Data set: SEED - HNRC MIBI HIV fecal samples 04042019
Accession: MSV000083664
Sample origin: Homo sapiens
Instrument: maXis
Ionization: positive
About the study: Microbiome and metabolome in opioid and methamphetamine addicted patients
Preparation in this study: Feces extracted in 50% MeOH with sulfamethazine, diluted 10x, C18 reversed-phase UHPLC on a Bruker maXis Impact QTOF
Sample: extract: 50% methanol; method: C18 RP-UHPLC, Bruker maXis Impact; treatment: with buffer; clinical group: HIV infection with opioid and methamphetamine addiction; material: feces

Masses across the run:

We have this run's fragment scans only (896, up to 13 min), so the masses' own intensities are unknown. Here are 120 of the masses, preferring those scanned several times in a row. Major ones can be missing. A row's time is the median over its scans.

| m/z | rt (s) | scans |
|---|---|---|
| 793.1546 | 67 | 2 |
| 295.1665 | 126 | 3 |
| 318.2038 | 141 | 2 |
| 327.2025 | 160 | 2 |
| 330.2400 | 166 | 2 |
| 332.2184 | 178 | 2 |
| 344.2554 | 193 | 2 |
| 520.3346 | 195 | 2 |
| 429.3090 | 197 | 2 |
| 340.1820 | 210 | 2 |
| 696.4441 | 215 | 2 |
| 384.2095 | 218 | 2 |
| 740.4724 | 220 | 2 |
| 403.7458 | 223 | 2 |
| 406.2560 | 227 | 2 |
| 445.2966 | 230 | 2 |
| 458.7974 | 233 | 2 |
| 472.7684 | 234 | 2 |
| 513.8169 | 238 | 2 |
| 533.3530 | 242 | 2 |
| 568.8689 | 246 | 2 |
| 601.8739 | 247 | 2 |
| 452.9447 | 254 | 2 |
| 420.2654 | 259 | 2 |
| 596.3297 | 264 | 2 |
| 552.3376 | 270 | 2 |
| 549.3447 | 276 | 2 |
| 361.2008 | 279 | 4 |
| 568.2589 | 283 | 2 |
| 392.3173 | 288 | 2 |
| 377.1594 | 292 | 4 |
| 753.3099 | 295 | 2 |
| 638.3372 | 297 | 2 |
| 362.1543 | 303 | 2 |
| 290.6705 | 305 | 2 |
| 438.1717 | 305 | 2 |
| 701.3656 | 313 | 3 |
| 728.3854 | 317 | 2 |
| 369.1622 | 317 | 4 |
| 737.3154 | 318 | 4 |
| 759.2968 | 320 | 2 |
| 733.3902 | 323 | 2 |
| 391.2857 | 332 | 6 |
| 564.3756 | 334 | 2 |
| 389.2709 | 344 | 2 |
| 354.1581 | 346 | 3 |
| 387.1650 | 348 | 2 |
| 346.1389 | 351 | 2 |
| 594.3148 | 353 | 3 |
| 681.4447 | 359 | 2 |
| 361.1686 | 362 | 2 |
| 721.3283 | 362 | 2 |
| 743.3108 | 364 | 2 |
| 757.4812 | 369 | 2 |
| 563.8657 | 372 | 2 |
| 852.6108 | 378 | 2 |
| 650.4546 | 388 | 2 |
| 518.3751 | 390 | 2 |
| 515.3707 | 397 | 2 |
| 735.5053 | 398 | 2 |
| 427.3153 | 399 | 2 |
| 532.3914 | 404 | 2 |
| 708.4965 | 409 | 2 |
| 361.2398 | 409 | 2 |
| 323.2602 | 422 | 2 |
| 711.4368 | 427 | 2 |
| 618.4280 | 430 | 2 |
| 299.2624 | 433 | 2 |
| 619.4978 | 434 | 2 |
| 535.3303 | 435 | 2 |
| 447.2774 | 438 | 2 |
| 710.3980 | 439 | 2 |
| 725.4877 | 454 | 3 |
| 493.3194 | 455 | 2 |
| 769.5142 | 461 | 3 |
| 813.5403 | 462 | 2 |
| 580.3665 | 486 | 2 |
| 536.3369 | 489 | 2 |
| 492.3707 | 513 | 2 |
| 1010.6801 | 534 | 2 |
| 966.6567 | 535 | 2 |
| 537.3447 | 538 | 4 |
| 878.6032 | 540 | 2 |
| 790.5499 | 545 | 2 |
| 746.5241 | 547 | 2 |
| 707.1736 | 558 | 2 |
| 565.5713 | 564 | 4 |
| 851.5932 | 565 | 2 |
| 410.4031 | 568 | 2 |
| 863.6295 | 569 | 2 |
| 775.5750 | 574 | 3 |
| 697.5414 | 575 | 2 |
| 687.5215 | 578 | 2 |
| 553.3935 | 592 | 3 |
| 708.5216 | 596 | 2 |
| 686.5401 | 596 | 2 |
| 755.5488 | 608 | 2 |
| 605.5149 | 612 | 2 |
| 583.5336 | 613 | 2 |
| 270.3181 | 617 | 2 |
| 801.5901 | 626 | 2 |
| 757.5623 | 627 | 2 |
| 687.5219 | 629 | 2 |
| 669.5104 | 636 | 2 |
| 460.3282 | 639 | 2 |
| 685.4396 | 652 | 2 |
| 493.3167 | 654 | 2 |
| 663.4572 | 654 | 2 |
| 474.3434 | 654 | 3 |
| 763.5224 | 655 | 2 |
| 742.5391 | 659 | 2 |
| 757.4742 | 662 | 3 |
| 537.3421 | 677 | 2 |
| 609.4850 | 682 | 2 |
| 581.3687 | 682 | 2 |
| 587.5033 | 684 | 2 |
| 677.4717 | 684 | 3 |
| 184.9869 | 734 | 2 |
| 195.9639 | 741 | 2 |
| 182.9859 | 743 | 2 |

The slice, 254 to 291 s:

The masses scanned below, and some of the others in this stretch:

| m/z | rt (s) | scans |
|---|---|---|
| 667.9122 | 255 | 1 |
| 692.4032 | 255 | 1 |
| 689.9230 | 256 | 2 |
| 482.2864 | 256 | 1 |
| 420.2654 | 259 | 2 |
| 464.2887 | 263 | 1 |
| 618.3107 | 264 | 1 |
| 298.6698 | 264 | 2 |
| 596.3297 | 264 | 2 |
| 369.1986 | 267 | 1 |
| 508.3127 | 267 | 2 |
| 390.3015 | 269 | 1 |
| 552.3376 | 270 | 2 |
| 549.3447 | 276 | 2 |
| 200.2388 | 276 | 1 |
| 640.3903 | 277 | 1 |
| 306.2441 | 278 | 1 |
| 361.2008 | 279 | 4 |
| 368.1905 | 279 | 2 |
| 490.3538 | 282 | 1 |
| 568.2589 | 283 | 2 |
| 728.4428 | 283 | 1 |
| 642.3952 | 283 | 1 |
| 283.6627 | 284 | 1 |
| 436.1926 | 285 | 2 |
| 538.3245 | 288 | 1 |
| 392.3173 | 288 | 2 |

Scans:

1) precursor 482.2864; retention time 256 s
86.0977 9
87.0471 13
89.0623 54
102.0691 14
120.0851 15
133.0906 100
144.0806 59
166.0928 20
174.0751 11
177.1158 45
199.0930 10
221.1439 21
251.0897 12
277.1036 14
Best ion formula, uncertain: C26H41O8+. What was isolated is the M+1 isotope of that ion.

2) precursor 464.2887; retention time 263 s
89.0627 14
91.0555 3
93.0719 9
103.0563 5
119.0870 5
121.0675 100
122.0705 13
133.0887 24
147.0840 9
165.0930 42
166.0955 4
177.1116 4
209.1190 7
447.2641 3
[M+NH4]+ of C22H38O9; best candidate, uncertain: OCCOCCOCCOCCOCCOCCOCCOCCOc1ccccc1. (p = 0.67). Likely class: Phenol ethers.
Ranked candidates for C22H38O9 [M+NH4]+: OCCOCCOCCOCCOCCOCCOCCOCCOc1ccccc1, p=67%; not listed, p=33%
Peak formulas, by exact mass: 209.1190 = C12H17O3+; 165.0930 = C10H13O2+; 133.0887 = C6H13O3+; 121.0675 = C8H9O+; 119.0870 = C9H11+; 103.0563 = C8H7+; 93.0719 = C7H9+

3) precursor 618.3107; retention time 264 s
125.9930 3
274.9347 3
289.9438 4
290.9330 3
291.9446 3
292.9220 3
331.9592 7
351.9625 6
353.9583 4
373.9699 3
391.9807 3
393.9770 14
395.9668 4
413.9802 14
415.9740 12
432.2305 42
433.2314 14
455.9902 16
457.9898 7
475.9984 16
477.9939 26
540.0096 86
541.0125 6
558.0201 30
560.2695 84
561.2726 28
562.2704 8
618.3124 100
Likely formula C32H45N5O4S ([M+Na]+, ion C32H45N5NaO4S+).

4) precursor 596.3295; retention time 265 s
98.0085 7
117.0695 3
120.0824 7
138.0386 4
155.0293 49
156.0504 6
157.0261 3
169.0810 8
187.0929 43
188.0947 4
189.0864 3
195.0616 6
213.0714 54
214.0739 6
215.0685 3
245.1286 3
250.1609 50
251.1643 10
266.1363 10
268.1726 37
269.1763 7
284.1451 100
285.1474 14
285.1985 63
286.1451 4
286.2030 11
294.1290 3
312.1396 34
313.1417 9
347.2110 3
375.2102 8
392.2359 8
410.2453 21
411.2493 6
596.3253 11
Appears at about the same time as scan 3, and the two masses fit one molecule, C32H45N5O4S, as [M+Na]+ there and [M+H]+ here. That would make the ion C32H46N5O4S+.
Ranked candidates for C32H45N5O4S [M+H]+: CC(C)C(NC(=O)N(C)Cc1csc(C(C)(C)O)n1)C(=O)NC(Cc1ccccc1)CC(O)C(N)Cc1ccccc1, p=55%; CC(C)C1=NC(CN(C)C(=O)NC(C(=O)NC(Cc2ccccc2)CC(O)C(N)Cc2ccccc2)C(C)C)=CS1=O, p=4%; CC(C)c1scc(CN(C)C(=O)NC(C(=O)NC(Cc2ccccc2)CC(O)C(N)Cc2ccccc2)C(C)C)[n+]1[O-], p=3%; not listed, p=38%
Peak formulas, by exact mass: 596.3253 = C32H46N5O4S+ (precursor); 410.2453 = C24H32N3O3+; 285.1985 = C18H25N2O+; 266.1363 = C13H20N3OS+; 195.0616 = C9H11N2OS+; 187.0929 = C8H15N2OS+; 169.0810 = C8H13N2S+; 156.0504 = C7H10NOS+; 155.0293 = C6H7N2OS+; 138.0386 = C7H8NS+; 120.0824 = C8H10N+

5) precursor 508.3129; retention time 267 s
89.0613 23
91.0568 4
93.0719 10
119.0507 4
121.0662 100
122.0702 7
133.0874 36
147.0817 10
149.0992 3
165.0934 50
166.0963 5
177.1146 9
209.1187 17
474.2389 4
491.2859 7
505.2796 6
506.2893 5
[M+NH4]+ of C24H42O10, probably OCCOCCOCCOCCOCCOCCOCCOCCOCCOc1ccccc1. (p = 0.75). Likely class: Phenol ethers.
Ranked candidates for C24H42O10 [M+NH4]+: OCCOCCOCCOCCOCCOCCOCCOCCOCCOc1ccccc1, p=75%; not listed, p=25%
Peak formulas, by exact mass: 491.2859 = C24H43O10+ loss of NH3; 209.1187 = C12H17O3+ (piece *CCOCCOCCOc1ccccc1); 177.1146 = C8H17O4+ (piece *CCOCCOCCOCCO); 165.0934 = C10H13O2+ (piece *CCOCCOc1ccccc1); 147.0817 = C10H11O+; 133.0874 = C6H13O3+ (piece *CCOCCOCCO); 121.0662 = C8H9O+ (piece *CCOc1ccccc1); 93.0719 = C7H9+; 89.0613 = C4H9O2+ (piece *CCOCCO)

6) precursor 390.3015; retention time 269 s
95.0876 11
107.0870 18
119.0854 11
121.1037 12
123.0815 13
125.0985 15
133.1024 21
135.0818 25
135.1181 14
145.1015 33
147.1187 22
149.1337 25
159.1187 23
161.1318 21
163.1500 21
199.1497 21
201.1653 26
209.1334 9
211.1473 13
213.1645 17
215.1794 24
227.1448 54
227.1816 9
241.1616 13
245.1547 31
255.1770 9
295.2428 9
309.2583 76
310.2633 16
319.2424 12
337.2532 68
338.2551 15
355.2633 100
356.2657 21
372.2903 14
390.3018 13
Composition C24H40NO3+; not identified further. (p = 0.98).
Ranked candidates: CC(CCC(=O)O)C1CCC2C3=CCC4CCCCC4(C)C3CC(=O)C21C as [M+NH4]+ (in silico), p=7%; CC(CCC(=O)O)C1CCC2C3CCC4CC(N)CCC4(C)C3CC(=O)C12C as [M+H]+ (in silico), p=3%; not listed, p=90%
Peak formulas, by exact mass: 390.3018 = C24H40NO3+ (precursor); 372.2903 = C24H38NO2+ loss of H2O; 355.2633 = C24H35O2+ loss of H2O + NH3; 337.2532 = C24H33O+ loss of 2 H2O + NH3; 319.2424 = C24H31+; 309.2583 = C23H33+; 295.2428 = C22H31+; 245.1547 = C16H21O2+; 227.1816 = C17H23+; 215.1794 = C16H23+; 213.1645 = C16H21+; 209.1334 = C16H17+; 201.1653 = C15H21+; 199.1497 = C15H19+; 163.1500 = C12H19+; 159.1187 = C12H15+; 149.1337 = C11H17+; 147.1187 = C11H15+; 145.1015 = C11H13+; 135.1181 = C10H15+; 135.0818 = C9H11O+; 133.1024 = C10H13+; 125.0985 = C8H13O+; 123.0815 = C8H11O+; 121.1037 = C9H13+; 119.0854 = C9H11+; 107.0870 = C8H11+; 95.0876 = C7H11+

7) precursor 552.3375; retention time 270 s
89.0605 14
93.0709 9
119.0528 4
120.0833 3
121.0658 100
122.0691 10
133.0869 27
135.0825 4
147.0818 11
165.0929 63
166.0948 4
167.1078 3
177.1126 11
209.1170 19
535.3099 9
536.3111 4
[M+NH4]+ of C26H46O11, probably OCCOCCOCCOCCOCCOCCOCCOCCOCCOCCOc1ccccc1. (p = 0.73). Likely class: Phenol ethers.
Ranked candidates for C26H46O11 [M+NH4]+: OCCOCCOCCOCCOCCOCCOCCOCCOCCOCCOc1ccccc1, p=73%; not listed, p=27%
Peak formulas, by exact mass: 209.1170 = C12H17O3+ (piece *CCOCCOCCOc1ccccc1); 177.1126 = C8H17O4+ (piece *CCOCCOCCOCCO); 165.0929 = C10H13O2+ (piece *CCOCCOc1ccccc1); 147.0818 = C10H11O+; 133.0869 = C6H13O3+ (piece *CCOCCOCCO); 121.0658 = C8H9O+ (piece *CCOc1ccccc1); 93.0709 = C7H9+; 89.0605 = C4H9O2+ (piece *CCOCCO)

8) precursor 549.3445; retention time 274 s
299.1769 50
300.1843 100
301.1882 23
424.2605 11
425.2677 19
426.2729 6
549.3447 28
Likely formula C32H44N4O4 ([M+H]+, ion C32H45N4O4+). (p = 0.89). Likely class: Tetrapyrroles and derivatives. This scan alone may not settle the call.
Peak formulas, by exact mass: 549.3447 = C32H45N4O4+ (precursor); 425.2677 = C27H37O4+; 424.2605 = C25H34N3O3+

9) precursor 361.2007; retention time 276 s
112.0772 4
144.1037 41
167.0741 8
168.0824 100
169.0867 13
Best ion formula, uncertain: C19H30NaO5+. This ion alone may not settle the call. Some main peaks are unassigned, so the spectrum may be mixed.

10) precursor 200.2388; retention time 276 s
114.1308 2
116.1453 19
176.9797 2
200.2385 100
Composition C13H30N+; not identified further. (p = 0.91). Likely class: Organonitrogen compounds.
Peak formulas, by exact mass: 200.2385 = C13H30N+ (precursor); 116.1453 = C7H18N+ loss of C6H12

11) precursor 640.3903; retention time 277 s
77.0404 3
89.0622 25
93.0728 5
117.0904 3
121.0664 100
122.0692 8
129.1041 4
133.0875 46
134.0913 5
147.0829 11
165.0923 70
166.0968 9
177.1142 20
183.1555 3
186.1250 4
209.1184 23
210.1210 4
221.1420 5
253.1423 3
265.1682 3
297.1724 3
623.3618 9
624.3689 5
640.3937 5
[M+NH4]+ of C30H54O13, probably OCCOCCOCCOCCOCCOCCOCCOCCOCCOCCOCCOCCOc1ccccc1. (p = 0.73). Likely class: Phenol ethers.
Ranked candidates for C30H54O13 [M+NH4]+: OCCOCCOCCOCCOCCOCCOCCOCCOCCOCCOCCOCCOc1ccccc1, p=73%; not listed, p=27%
Peak formulas, by exact mass: 640.3937 = C30H58NO13+ (precursor); 624.3689 = C29H54NO13+ loss of CH4; 221.1420 = C10H21O5+ (piece *CCOCCOCCOCCOCCO); 209.1184 = C12H17O3+ (piece *CCOCCOCCOc1ccccc1); 177.1142 = C8H17O4+ (piece *CCOCCOCCOCCO); 165.0923 = C10H13O2+ (piece *CCOCCOc1ccccc1); 147.0829 = C10H11O+; 133.0875 = C6H13O3+ (piece *CCOCCOCCO); 121.0664 = C8H9O+ (piece *CCOc1ccccc1)

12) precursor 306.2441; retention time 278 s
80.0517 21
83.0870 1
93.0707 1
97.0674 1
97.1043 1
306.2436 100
Composition C19H32NO2+; not identified further. (p = 1.00).
Peak formulas, by exact mass: 306.2436 = C19H32NO2+ (precursor); 93.0707 = C7H9+; 83.0870 = C6H11+; 80.0517 = C5H6N+

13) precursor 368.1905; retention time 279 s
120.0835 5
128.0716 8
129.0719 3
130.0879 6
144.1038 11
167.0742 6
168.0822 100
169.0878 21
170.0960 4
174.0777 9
Best ion formula, uncertain: C19H30NO4S+. This scan alone may not settle the call. (p = 0.76).
Peak formulas, by exact mass: 174.0777 = C7H12NO4+; 168.0822 = C12H10N+; 167.0742 = C6H15O3S+; 144.1038 = C7H14NO2+; 130.0879 = C6H12NO2+; 128.0716 = C6H10NO2+

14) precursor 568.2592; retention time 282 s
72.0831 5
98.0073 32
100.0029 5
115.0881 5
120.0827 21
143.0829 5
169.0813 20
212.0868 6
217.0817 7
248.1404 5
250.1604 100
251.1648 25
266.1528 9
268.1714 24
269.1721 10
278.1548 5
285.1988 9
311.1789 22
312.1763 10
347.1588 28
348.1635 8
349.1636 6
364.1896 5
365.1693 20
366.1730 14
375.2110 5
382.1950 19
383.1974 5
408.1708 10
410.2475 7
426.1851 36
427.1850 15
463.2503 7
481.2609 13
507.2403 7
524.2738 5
Likely formula C29H37N5O5S ([M+H]+, ion C29H38N5O5S+). (p = 0.91). Likely class: Carboxylic acids and derivatives.
Ranked candidates for C29H37N5O5S [M+H]+: CC(C)C(NC(N)=O)C(=O)NC(Cc1ccccc1)CC(O)C(Cc1ccccc1)NC(=O)OCc1cncs1 (in silico), p=23%; not listed, p=77%
Peak formulas, by exact mass: 524.2738 = C28H38N5O3S+ loss of CO2; 285.1988 = C18H25N2O+; 248.1404 = C13H18N3O2+; 212.0868 = C9H14N3OS+; 169.0813 = C8H13N2S+; 143.0829 = C6H11N2O2+; 120.0827 = C8H10N+; 115.0881 = C5H11N2O+; 100.0029 = C3H2NO3+; 98.0073 = C4H4NS+

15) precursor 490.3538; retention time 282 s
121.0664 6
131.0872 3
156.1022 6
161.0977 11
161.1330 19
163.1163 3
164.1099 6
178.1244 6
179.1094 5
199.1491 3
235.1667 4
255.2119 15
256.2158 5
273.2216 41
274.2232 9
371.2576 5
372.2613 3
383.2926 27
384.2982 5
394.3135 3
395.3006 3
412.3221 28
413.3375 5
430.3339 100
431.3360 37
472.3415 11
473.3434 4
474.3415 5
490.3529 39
Likely formula C29H47NO5 ([M+H]+, ion C29H48NO5+). (p = 0.93). Likely class: Steroids and steroid derivatives.
Ranked candidates for C29H47NO5 [M+H]+: CC(=O)OC1CC(CO)CNC12OC1CC3C4CCC5CC(O)CCC5(C)C4CCC3(C)C1C2C (in silico), p=15%; CC(=O)OC1CCC2(C)C(CCC3C2CCC2(C)C3CC3OC4(NCC(CO)CC4O)C(C)C32)C1 (in silico), p=3%; not listed, p=82%
Peak formulas, by exact mass: 490.3529 = C29H48NO5+ (precursor); 472.3415 = C29H46NO4+ loss of H2O; 430.3339 = C27H44NO3+ loss of C2H4O2; 412.3221 = C27H42NO2+ loss of C2H6O3; 371.2576 = C24H35O3+; 273.2216 = C19H29O+; 255.2119 = C19H27+; 179.1094 = C11H15O2+; 178.1244 = C11H16NO+; 164.1099 = C10H14NO+; 161.1330 = C12H17+; 161.0977 = C11H13O+; 156.1022 = C8H14NO2+; 121.0664 = C8H9O+

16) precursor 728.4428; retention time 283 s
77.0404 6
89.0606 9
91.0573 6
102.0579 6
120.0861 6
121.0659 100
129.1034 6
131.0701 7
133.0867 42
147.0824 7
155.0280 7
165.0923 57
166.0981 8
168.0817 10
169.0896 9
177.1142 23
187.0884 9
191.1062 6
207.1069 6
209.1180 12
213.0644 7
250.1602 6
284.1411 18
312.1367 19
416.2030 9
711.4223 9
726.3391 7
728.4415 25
[M+NH4]+ of C34H62O15; best candidate, uncertain: OCCOCCOCCOCCOCCOCCOCCOCCOCCOCCOCCOCCOCCOCCOc1ccccc1. (p = 0.64). Likely class: Phenol ethers.
Ranked candidates for C34H62O15 [M+NH4]+: OCCOCCOCCOCCOCCOCCOCCOCCOCCOCCOCCOCCOCCOCCOc1ccccc1, p=64%; not listed, p=36%
Peak formulas, by exact mass: 728.4415 = C34H66NO15+ (precursor); 711.4223 = C34H63O15+ loss of NH3; 250.1602 = C18H20N+; 209.1180 = C12H17O3+; 177.1142 = C8H17O4+; 168.0817 = C12H10N+; 165.0923 = C10H13O2+; 147.0824 = C10H11O+; 133.0867 = C6H13O3+; 131.0701 = C6H11O3+; 121.0659 = C8H9O+; 89.0606 = C4H9O2+; 77.0404 = C6H5+

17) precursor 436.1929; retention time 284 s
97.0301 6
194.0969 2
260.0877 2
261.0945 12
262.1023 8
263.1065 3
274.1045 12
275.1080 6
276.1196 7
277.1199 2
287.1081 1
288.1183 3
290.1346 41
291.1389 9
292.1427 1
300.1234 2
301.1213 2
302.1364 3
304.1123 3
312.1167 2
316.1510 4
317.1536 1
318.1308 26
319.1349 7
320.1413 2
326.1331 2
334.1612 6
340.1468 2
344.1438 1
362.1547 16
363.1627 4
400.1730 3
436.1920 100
Best ion formula, uncertain: C26H27FNO4+. (p = 0.71).
Ranked candidates for C26H26FNO4 [M+H]+: COC(=O)CC(O)CC(O)C=Cc1c(C2CC2)nc2ccccc2c1-c1ccc(F)cc1, p=31%; CC(C(=O)O)C(O)CC(O)C=Cc1c(C2CC2)nc2ccccc2c1-c1ccc(F)cc1, p=6%; COC(=O)CC(O)CC(=O)C=Cc1c(C(C)C)nc2ccccc2c1-c1ccc(F)cc1 (in silico), p=4%; not listed, p=59%
Peak formulas, by exact mass: 436.1920 = C26H27FNO4+ (precursor); 400.1730 = C26H23FNO2+ loss of 2 H2O; 363.1627 = C23H23O4+ loss of C3H4FN; 316.1510 = C22H19FN+; 302.1364 = C21H17FN+; 290.1346 = C20H17FN+; 276.1196 = C19H15FN+; 274.1045 = C19H13FN+; 260.0877 = C18H11FN+; 194.0969 = C14H12N+

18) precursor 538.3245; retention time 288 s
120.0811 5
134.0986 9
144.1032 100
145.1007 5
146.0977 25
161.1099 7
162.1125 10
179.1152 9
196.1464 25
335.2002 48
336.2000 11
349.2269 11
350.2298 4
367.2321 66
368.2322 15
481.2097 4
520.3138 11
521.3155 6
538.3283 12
[M+H]+ of C26H43N5O7, probably COC(=O)NC(C(=O)NNCC(O)C(Cc1ccccc1)NC(=O)C(NC(=O)OC)C(C)(C)C)C(C)(C)C. (p = 0.75).
Ranked candidates for C26H43N5O7 [M+H]+: COC(=O)NC(C(=O)NNCC(O)C(Cc1ccccc1)NC(=O)C(NC(=O)OC)C(C)(C)C)C(C)(C)C, p=75%; not listed, p=25%
Peak formulas, by exact mass: 538.3283 = C26H44N5O7+ (precursor); 520.3138 = C26H42N5O6+ loss of H2O; 368.2322 = C17H30N5O4+; 196.1464 = C10H18N3O+; 179.1152 = C5H15N4O3+; 161.1099 = C10H13N2+; 146.0977 = C10H12N+; 145.1007 = C11H13+; 144.1032 = C7H14NO2+ (piece *C(NC(=O)OC)C(C)(C)C); 134.0986 = C9H12N+; 120.0811 = C8H10N+

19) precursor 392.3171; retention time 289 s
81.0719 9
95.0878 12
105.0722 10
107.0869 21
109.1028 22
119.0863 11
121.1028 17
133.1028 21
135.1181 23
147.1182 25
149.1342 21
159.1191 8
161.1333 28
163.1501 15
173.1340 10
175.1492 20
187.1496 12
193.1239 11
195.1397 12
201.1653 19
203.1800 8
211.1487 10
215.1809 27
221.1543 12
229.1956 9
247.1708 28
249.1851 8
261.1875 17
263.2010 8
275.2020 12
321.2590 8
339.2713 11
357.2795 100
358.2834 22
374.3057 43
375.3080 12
[M+H]+ of C24H41NO3; a weak lead is CC(CCC(=O)O)C1CCC2C3C(O)CC4CC(N)CCC4(C)C3CCC12C or something close to it. (p = 0.51). Likely class: Steroids and steroid derivatives.
Ranked candidates for C24H41NO3 [M+H]+: CC(CCC(=O)O)C1CCC2C3C(O)CC4CC(N)CCC4(C)C3CCC12C, p=12%; CC(CCC(=O)O)C1CCC2C3CCC4CC(N)CCC4(C)C3CC(O)C12C, p=8%; not listed, p=80%
Peak formulas, by exact mass: 374.3057 = C24H40NO2+ loss of H2O; 357.2795 = C24H37O2+ loss of H2O + NH3; 339.2713 = C24H35O+ loss of 2 H2O + NH3; 321.2590 = C24H33+; 275.2020 = C18H27O2+; 263.2010 = C17H27O2+; 261.1875 = C17H25O2+; 249.1851 = C16H25O2+; 247.1708 = C16H23O2+; 229.1956 = C17H25+; 221.1543 = C14H21O2+; 215.1809 = C16H23+; 211.1487 = C16H19+; 203.1800 = C15H23+; 201.1653 = C15H21+; 195.1397 = C12H19O2+; 193.1239 = C12H17O2+; 187.1496 = C14H19+; 175.1492 = C13H19+; 173.1340 = C13H17+; 163.1501 = C12H19+; 161.1333 = C12H17+; 159.1191 = C12H15+; 149.1342 = C11H17+; 147.1182 = C11H15+; 135.1181 = C10H15+; 133.1028 = C10H13+; 121.1028 = C9H13+; 119.0863 = C9H11+; 109.1028 = C8H13+; 107.0869 = C8H11+; 105.0722 = C8H9+; 95.0878 = C7H11+; 81.0719 = C6H9+

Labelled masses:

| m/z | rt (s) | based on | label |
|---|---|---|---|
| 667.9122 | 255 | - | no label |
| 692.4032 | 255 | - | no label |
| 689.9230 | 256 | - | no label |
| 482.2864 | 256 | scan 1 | perhaps an isotope peak of C26H41O8+ |
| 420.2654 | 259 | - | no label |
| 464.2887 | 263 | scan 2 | tentatively OCCOCCOCCOCCOCCOCCOCCOCCOc1ccccc1, C22H38O9 [M+NH4]+, usually a lab contaminant |
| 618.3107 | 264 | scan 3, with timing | probably [M+Na]+ of the molecule that gives 596.3297 (C32H45N5O4S) |
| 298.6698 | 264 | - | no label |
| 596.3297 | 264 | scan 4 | probably C32H45N5O4S [M+H]+ |
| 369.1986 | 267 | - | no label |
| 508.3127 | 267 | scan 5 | likely OCCOCCOCCOCCOCCOCCOCCOCCOCCOc1ccccc1, C24H42O10 [M+NH4]+, usually a lab contaminant |
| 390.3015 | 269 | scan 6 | C24H40NO3+ |
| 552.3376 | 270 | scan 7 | likely OCCOCCOCCOCCOCCOCCOCCOCCOCCOCCOc1ccccc1, C26H46O11 [M+NH4]+, usually a lab contaminant |
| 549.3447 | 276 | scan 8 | probably C32H44N4O4 [M+H]+ |
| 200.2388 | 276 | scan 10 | C13H30N+ |
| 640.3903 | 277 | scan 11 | likely OCCOCCOCCOCCOCCOCCOCCOCCOCCOCCOCCOCCOc1ccccc1, C30H54O13 [M+NH4]+, usually a lab contaminant |
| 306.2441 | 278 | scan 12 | C19H32NO2+ |
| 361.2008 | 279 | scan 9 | tentatively C19H30NaO5+ (the spectrum may be mixed) |
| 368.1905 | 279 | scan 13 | tentatively C19H30NO4S+ |
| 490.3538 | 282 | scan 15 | probably C29H47NO5 [M+H]+ |
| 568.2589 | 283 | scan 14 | probably C29H37N5O5S [M+H]+ |
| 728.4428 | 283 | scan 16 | tentatively OCCOCCOCCOCCOCCOCCOCCOCCOCCOCCOCCOCCOCCOCCOc1ccccc1, C34H62O15 [M+NH4]+, usually a lab contaminant |
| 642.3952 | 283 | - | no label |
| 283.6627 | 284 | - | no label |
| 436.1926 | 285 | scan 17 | tentatively C26H27FNO4+ |
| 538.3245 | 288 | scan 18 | likely COC(=O)NC(C(=O)NNCC(O)C(Cc1ccccc1)NC(=O)C(NC(=O)OC)C(C)(C)C)C(C)(C)C, C26H43N5O7 [M+H]+ |
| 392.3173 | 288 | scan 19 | tentatively CC(CCC(=O)O)C1CCC2C3C(O)CC4CC(N)CCC4(C)C3CCC12C or an isomer, C24H41NO3 [M+H]+ |

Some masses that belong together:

- At 264 s, 2 masses probably come from one molecule, C32H45N5O4S: 596.3297 [M+H]+ and 618.3107 [M+Na]+.